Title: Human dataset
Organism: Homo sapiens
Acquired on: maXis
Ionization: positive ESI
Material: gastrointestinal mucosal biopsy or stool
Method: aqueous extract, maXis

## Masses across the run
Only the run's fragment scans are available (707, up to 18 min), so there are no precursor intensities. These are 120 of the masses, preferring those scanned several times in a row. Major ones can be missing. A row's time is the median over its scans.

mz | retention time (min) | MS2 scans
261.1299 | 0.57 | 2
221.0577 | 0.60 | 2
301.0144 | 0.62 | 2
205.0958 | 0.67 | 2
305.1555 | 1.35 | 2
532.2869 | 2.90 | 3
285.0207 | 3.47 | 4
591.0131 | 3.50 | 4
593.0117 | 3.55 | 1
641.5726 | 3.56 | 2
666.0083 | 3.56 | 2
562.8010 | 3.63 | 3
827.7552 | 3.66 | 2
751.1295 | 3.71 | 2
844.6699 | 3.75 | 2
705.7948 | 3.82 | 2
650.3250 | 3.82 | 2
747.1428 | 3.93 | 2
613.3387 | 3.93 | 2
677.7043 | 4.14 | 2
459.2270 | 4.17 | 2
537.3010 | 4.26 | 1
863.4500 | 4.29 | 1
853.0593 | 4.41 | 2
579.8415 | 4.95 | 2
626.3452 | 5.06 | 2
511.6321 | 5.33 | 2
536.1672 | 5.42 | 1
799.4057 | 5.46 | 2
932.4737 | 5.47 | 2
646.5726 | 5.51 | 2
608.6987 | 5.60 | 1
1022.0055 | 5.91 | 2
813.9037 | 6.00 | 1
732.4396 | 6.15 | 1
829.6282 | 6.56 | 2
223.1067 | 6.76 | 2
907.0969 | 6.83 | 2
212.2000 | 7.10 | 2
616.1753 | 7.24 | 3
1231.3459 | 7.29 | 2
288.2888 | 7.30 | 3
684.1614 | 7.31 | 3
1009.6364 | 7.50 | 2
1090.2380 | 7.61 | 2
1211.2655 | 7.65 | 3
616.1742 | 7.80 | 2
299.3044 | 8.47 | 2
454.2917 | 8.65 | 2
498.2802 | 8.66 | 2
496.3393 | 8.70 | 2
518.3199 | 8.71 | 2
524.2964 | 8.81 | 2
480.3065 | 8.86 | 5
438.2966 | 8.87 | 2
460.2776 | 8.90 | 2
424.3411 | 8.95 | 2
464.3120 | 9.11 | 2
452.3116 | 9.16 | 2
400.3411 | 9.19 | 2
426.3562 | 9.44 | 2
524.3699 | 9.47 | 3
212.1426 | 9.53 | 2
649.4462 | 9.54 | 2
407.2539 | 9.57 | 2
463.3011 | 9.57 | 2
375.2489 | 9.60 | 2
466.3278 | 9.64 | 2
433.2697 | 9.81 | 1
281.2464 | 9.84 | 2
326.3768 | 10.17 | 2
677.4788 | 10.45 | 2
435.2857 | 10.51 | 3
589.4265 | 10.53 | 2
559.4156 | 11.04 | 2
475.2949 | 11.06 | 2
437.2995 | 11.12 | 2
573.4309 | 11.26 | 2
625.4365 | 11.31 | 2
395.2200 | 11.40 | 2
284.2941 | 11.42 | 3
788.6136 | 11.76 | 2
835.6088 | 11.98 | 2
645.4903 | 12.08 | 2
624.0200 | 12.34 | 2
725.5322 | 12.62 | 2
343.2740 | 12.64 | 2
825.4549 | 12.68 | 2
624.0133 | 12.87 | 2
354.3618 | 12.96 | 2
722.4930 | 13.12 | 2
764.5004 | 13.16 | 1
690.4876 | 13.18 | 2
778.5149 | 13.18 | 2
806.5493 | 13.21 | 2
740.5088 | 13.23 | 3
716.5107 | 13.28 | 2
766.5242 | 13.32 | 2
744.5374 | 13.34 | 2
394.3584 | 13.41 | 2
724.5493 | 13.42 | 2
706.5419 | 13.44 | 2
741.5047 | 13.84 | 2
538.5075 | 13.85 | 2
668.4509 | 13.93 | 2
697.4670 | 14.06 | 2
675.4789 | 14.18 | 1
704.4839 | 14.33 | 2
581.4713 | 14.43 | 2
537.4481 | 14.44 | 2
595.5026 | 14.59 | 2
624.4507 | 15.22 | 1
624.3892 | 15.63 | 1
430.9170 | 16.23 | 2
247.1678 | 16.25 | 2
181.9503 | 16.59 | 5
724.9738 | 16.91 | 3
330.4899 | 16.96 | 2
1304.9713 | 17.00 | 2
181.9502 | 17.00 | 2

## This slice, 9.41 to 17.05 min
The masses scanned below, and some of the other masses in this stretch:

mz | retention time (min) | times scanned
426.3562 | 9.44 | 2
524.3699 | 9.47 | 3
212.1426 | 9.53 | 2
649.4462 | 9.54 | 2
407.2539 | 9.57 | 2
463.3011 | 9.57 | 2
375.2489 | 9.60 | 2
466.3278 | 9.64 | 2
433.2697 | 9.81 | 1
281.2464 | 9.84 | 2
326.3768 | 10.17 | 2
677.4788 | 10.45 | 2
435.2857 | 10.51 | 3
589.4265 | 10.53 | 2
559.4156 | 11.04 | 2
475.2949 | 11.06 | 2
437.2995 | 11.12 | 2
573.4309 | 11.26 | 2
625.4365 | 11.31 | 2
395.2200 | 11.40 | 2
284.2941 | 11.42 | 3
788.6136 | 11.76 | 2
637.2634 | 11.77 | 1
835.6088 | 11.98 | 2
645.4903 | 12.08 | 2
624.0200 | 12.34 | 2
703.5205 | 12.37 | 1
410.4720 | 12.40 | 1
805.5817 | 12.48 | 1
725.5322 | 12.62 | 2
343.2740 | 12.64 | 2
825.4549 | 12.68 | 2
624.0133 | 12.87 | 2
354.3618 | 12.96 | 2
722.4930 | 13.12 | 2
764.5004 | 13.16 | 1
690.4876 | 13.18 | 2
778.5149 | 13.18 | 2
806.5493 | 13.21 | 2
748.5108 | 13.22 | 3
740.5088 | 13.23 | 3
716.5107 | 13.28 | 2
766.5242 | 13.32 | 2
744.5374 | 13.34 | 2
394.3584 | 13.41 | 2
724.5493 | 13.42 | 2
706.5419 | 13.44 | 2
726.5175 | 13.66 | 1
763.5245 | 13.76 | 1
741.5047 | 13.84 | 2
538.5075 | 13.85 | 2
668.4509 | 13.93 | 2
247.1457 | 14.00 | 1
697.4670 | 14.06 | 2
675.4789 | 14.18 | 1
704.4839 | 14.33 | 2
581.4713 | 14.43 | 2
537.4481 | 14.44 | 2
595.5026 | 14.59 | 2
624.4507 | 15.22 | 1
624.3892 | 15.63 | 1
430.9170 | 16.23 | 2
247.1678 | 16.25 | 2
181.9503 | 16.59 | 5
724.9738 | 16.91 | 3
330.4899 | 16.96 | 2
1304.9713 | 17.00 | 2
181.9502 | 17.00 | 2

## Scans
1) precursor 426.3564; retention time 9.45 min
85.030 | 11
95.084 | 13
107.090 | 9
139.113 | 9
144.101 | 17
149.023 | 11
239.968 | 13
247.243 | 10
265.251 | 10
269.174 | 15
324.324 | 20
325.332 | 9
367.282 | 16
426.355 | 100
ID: Tentative composition C25H48NO4+.

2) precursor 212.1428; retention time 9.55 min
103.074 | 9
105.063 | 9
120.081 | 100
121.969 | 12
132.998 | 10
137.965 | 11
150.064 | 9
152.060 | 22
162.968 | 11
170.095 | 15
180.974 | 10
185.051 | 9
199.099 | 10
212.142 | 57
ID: C15H18N+; most likely C15H17N as [M+H]+. No structure assigned. Confidence 0.84.
Peak assignments: m/z 212.142 C15H18N+ precursor; m/z 170.095 C12H12N+ (loss of C3H6); m/z 120.081 C8H10N+ (loss of C7H8)
Possible structures for C15H17N [M+H]+ (probability): dibemethine, CN(Cc1ccccc1)Cc1ccccc1 0.12; N-phenyl-4-propan-2-ylaniline, CC(C)c1ccc(Nc2ccccc2)cc1 0.04; none of these 0.84

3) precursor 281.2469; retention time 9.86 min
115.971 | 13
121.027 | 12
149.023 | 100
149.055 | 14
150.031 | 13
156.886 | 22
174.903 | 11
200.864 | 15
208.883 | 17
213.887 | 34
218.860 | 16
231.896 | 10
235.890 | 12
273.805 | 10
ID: Tentative composition C18H33O2+. Some main peaks are unassigned, so the spectrum may be mixed.

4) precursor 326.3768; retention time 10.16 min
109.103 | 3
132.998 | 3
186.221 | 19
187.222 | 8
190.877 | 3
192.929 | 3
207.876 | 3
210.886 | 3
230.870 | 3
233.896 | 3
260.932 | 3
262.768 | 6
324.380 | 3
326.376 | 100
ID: Tentative composition C22H48N+.

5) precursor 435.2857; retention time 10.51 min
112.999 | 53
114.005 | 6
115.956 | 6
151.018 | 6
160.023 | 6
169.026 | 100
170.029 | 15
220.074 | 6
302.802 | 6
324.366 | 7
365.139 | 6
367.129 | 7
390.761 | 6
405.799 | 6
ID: Tentative composition C22H44O6P+. This scan alone may not settle the call. Confidence 0.71.
Peak assignments: m/z 169.026 C4H10O5P+; m/z 112.999 CH6O4P+
Possible structures (probability): CCCCCCCCCCCCCCCCCC(=O)OCC(O)COP(=O)(O)OC as [M+H-H2O]+ 0.13; (4-octadecanoyloxy-3-oxobutyl)phosphonic acid, CCCCCCCCCCCCCCCCCC(=O)OCC(=O)CCP(=O)(O)O as [M+H]+ 0.04; none of these 0.83

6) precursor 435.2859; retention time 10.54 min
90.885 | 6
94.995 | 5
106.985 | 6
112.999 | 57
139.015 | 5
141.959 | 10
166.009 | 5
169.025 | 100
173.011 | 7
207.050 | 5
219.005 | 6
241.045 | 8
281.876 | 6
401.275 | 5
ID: C22H44O6P+; most likely C22H43O6P as [M+H]+. No structure assigned. This scan alone may not settle the call. Confidence 0.90.
Peak assignments: m/z 169.025 C4H10O5P+; m/z 139.015 C3H8O4P+; m/z 112.999 CH6O4P+
Possible structures for C22H43O6P [M+H]+ (probability): CCCCCCCCC=CCCCCCCC=COCC(O)COP(=O)(O)OC (in silico) 0.12; none of these 0.88

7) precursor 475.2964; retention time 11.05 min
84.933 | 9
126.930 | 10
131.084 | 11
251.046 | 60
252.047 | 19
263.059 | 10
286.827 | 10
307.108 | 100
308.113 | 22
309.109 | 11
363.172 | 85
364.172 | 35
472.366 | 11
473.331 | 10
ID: Tentative composition C28H44O4P+. Confidence 0.80.
Peak assignments: m/z 363.172 C20H28O4P+; m/z 307.108 C16H20O4P+; m/z 251.046 C12H12O4P+; m/z 131.084 C10H11+
Possible structures for C28H43O4P [M+H]+ (probability): bis(4-tert-butylphenyl) 2-ethylhexyl phosphate, CCCCC(CC)COP(=O)(Oc1ccc(C(C)(C)C)cc1)Oc1ccc(C(C)(C)C)cc1 0.21; CC(C)(C)CC(C)(C)c1ccc(OP(=O)(O)Oc2ccc(C(C)(C)CC(C)(C)C)cc2)cc1 0.20; bis(2,4-ditert-butylphenyl) hydrogen phosphate, CC(C)(C)c1ccc(OP(=O)(O)Oc2ccc(C(C)(C)C)cc2C(C)(C)C)c(C(C)(C)C)c1 0.08; none of these 0.51

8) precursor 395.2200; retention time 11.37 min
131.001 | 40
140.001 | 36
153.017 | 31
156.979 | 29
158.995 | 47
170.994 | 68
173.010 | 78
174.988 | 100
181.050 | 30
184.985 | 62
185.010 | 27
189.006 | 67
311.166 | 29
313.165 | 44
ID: Likely metal adduct ion. This scan alone may not settle the call. Confidence 0.61.

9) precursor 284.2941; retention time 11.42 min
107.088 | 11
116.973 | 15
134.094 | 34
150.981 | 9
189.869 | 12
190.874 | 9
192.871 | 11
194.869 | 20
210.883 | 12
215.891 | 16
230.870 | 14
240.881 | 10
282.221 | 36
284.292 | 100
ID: Tentative composition C18H38NO+. Some main peaks are unassigned, so the spectrum may be mixed.

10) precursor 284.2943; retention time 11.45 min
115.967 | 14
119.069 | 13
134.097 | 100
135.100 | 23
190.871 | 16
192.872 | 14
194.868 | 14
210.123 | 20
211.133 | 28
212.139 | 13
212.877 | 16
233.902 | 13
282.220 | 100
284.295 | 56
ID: Tentative composition C18H38NO+. Some main peaks are unassigned, so the spectrum may be mixed.

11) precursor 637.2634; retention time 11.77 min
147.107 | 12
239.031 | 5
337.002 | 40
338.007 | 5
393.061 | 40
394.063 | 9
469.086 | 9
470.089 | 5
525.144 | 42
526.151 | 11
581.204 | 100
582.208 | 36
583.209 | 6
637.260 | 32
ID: Mass differences fit C4H8 to 581.204. Candidate ion formulas, none certain: C31H40F3N4O5S+, score 0.11. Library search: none.

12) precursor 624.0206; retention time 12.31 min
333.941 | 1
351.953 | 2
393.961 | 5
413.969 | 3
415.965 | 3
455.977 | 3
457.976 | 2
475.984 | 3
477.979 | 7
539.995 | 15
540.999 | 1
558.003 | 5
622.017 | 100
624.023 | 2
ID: Likely inorganic or metal-containing ion. Confidence 0.80.

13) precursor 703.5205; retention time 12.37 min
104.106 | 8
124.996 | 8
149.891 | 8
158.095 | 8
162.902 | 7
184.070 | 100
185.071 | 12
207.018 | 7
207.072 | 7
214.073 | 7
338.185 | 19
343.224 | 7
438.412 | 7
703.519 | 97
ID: Low-mass fragments fit 104.106 C5H14NO+. No confident formula. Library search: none.

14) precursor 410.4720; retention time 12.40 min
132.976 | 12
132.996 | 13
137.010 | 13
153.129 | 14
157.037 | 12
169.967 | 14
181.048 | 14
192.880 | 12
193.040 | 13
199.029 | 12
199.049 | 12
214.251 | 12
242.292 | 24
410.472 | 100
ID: Tentative composition C28H60N+. This scan alone may not settle the call. Some main peaks are unassigned, so the spectrum may be mixed.

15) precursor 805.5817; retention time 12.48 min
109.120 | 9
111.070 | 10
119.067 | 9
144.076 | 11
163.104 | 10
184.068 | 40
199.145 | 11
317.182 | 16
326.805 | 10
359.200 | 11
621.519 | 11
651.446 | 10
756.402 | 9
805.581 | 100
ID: Low-mass fragments fit 144.076 C5H10N3O2+. No confident formula. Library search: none.

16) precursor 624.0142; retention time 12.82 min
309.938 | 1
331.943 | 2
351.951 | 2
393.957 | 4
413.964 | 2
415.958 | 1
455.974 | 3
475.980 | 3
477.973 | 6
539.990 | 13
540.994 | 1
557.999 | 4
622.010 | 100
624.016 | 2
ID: Likely inorganic or metal-containing ion. Confidence 0.80.

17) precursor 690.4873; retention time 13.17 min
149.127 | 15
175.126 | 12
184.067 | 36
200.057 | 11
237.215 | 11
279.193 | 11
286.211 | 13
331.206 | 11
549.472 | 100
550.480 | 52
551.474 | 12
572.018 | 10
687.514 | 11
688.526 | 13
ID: Mass differences fit C2H8NO4P to 549.472. Low-mass fragments fit 149.127 C6H17N2O2+. No confident formula. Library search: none.

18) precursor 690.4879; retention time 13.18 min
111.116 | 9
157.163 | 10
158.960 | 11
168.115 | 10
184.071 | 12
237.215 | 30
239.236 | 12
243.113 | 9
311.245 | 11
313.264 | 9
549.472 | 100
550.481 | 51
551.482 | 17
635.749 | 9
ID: Mass differences fit C2H8NO4P to 549.472. Low-mass fragments fit 111.116 C8H15+. No confident formula. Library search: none.

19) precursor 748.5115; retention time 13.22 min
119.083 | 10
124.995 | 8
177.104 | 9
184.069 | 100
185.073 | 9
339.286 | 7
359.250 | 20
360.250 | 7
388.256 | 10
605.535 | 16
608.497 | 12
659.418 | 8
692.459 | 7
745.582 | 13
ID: Tentative composition C39H75NO10P+.

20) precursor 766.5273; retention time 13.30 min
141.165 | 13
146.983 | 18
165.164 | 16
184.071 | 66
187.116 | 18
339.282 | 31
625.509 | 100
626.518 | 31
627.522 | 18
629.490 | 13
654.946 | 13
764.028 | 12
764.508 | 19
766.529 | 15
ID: Mass differences fit C2H8NO4P to 625.509. Low-mass fragments fit 165.164 C12H21+. No confident formula. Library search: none.

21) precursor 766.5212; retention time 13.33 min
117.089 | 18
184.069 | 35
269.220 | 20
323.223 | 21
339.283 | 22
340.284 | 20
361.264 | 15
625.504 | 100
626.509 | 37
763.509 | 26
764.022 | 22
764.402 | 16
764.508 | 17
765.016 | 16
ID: Tentative composition C39H77NO11P+. Confidence 0.56.
Peak assignments: m/z 625.504 C37H69O7+; m/z 340.284 C20H38NO3+

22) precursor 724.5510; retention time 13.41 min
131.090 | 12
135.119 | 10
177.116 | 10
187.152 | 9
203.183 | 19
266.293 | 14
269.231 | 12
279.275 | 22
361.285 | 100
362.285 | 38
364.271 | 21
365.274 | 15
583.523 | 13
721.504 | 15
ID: No confident formula. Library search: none.

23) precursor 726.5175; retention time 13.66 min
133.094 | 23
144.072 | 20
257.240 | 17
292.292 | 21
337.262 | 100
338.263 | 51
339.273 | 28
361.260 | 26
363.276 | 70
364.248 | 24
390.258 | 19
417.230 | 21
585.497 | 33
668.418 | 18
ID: Mass differences fit C2H8NO4P to 585.497. No confident formula. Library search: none.

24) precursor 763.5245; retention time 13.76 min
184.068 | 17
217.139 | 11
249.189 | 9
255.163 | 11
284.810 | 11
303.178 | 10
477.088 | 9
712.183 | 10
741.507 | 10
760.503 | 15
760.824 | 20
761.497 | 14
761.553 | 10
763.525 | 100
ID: Tentative composition C44H76O8P+. This ion alone may not settle the call.

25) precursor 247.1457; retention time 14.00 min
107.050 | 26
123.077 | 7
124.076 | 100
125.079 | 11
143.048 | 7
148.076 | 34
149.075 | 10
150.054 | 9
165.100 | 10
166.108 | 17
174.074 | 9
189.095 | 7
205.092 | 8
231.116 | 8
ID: Possibly a dimer of the ion at 124.076. Low-mass fragments fit 124.076 C7H10NO+, 107.050 C7H7O+. Candidate ion formulas, none certain: C11H23N2O2S+, score 0.19. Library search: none.

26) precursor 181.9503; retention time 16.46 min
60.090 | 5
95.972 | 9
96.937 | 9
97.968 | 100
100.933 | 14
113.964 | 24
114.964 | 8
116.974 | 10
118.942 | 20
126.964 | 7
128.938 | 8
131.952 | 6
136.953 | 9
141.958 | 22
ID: Likely inorganic or metal-containing ion. Confidence 0.80.

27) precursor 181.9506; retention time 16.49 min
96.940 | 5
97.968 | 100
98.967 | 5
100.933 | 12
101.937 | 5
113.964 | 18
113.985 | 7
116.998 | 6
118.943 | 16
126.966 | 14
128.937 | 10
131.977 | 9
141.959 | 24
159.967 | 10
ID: Likely inorganic or metal-containing ion. Confidence 0.80.

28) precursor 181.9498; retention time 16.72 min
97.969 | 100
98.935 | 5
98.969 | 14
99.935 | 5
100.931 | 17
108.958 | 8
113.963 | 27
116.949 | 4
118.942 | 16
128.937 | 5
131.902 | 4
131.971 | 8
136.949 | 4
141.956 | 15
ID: Likely inorganic or metal-containing ion. Confidence 0.80.

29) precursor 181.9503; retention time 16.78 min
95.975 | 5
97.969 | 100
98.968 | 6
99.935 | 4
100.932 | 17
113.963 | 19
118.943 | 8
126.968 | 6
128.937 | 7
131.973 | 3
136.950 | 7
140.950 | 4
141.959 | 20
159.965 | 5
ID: Likely inorganic or metal-containing ion. Confidence 0.80.

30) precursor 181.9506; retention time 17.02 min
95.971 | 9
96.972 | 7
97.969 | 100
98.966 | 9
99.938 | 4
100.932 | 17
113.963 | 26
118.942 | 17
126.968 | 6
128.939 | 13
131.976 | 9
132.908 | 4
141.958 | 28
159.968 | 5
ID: Likely inorganic or metal-containing ion. Confidence 0.80.

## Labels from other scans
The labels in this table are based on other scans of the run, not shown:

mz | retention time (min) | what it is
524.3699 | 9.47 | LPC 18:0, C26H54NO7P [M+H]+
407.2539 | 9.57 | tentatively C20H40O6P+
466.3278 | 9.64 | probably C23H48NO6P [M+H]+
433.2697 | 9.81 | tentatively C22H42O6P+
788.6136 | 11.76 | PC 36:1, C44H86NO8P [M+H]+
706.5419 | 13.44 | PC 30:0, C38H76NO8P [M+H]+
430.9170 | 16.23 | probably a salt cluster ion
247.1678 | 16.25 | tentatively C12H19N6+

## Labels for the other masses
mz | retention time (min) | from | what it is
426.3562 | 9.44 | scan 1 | tentatively C25H48NO4+
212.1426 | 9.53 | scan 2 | probably C15H17N [M+H]+
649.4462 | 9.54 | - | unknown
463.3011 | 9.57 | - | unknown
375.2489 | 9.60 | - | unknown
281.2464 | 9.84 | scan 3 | tentatively C18H33O2+ (the spectrum may be mixed)
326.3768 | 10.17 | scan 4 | tentatively C22H48N+
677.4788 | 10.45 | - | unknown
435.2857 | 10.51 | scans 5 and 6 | probably C22H43O6P [M+H]+
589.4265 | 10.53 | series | likely a PEG-type polymer or detergent, in a series with steps of C2H4O
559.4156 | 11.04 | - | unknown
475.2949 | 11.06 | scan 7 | tentatively C28H44O4P+
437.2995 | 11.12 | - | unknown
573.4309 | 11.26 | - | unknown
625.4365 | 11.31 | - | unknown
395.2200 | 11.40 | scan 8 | probably a metal adduct ion
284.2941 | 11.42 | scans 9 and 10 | tentatively C18H38NO+ (the spectrum may be mixed)
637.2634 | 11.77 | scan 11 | unknown
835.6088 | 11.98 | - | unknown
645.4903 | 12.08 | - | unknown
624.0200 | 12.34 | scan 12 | probably an inorganic or metal-containing ion
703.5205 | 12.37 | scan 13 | unknown
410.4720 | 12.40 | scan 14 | tentatively C28H60N+ (the spectrum may be mixed)
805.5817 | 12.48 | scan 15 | unknown
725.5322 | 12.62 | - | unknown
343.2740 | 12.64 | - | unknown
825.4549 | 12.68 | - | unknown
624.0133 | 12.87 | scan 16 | probably an inorganic or metal-containing ion
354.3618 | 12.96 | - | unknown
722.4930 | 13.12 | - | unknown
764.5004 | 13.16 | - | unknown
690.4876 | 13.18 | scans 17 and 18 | unknown
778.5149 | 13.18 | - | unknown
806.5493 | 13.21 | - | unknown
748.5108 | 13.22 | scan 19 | tentatively C39H75NO10P+
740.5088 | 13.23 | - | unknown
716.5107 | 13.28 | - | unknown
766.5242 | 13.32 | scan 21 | tentatively C39H77NO11P+
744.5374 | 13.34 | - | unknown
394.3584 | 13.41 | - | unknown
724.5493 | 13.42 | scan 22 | unknown
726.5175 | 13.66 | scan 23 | unknown
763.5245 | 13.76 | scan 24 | tentatively C44H76O8P+
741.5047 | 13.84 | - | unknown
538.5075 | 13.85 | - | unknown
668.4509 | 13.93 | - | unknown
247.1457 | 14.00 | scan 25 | unknown
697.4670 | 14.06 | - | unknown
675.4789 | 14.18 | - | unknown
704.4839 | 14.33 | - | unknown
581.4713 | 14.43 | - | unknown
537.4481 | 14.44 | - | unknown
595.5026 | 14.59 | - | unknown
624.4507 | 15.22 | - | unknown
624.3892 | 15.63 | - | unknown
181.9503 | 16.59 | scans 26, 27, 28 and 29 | probably an inorganic or metal-containing ion
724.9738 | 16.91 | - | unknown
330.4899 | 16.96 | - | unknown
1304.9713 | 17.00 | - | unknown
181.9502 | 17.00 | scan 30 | probably an inorganic or metal-containing ion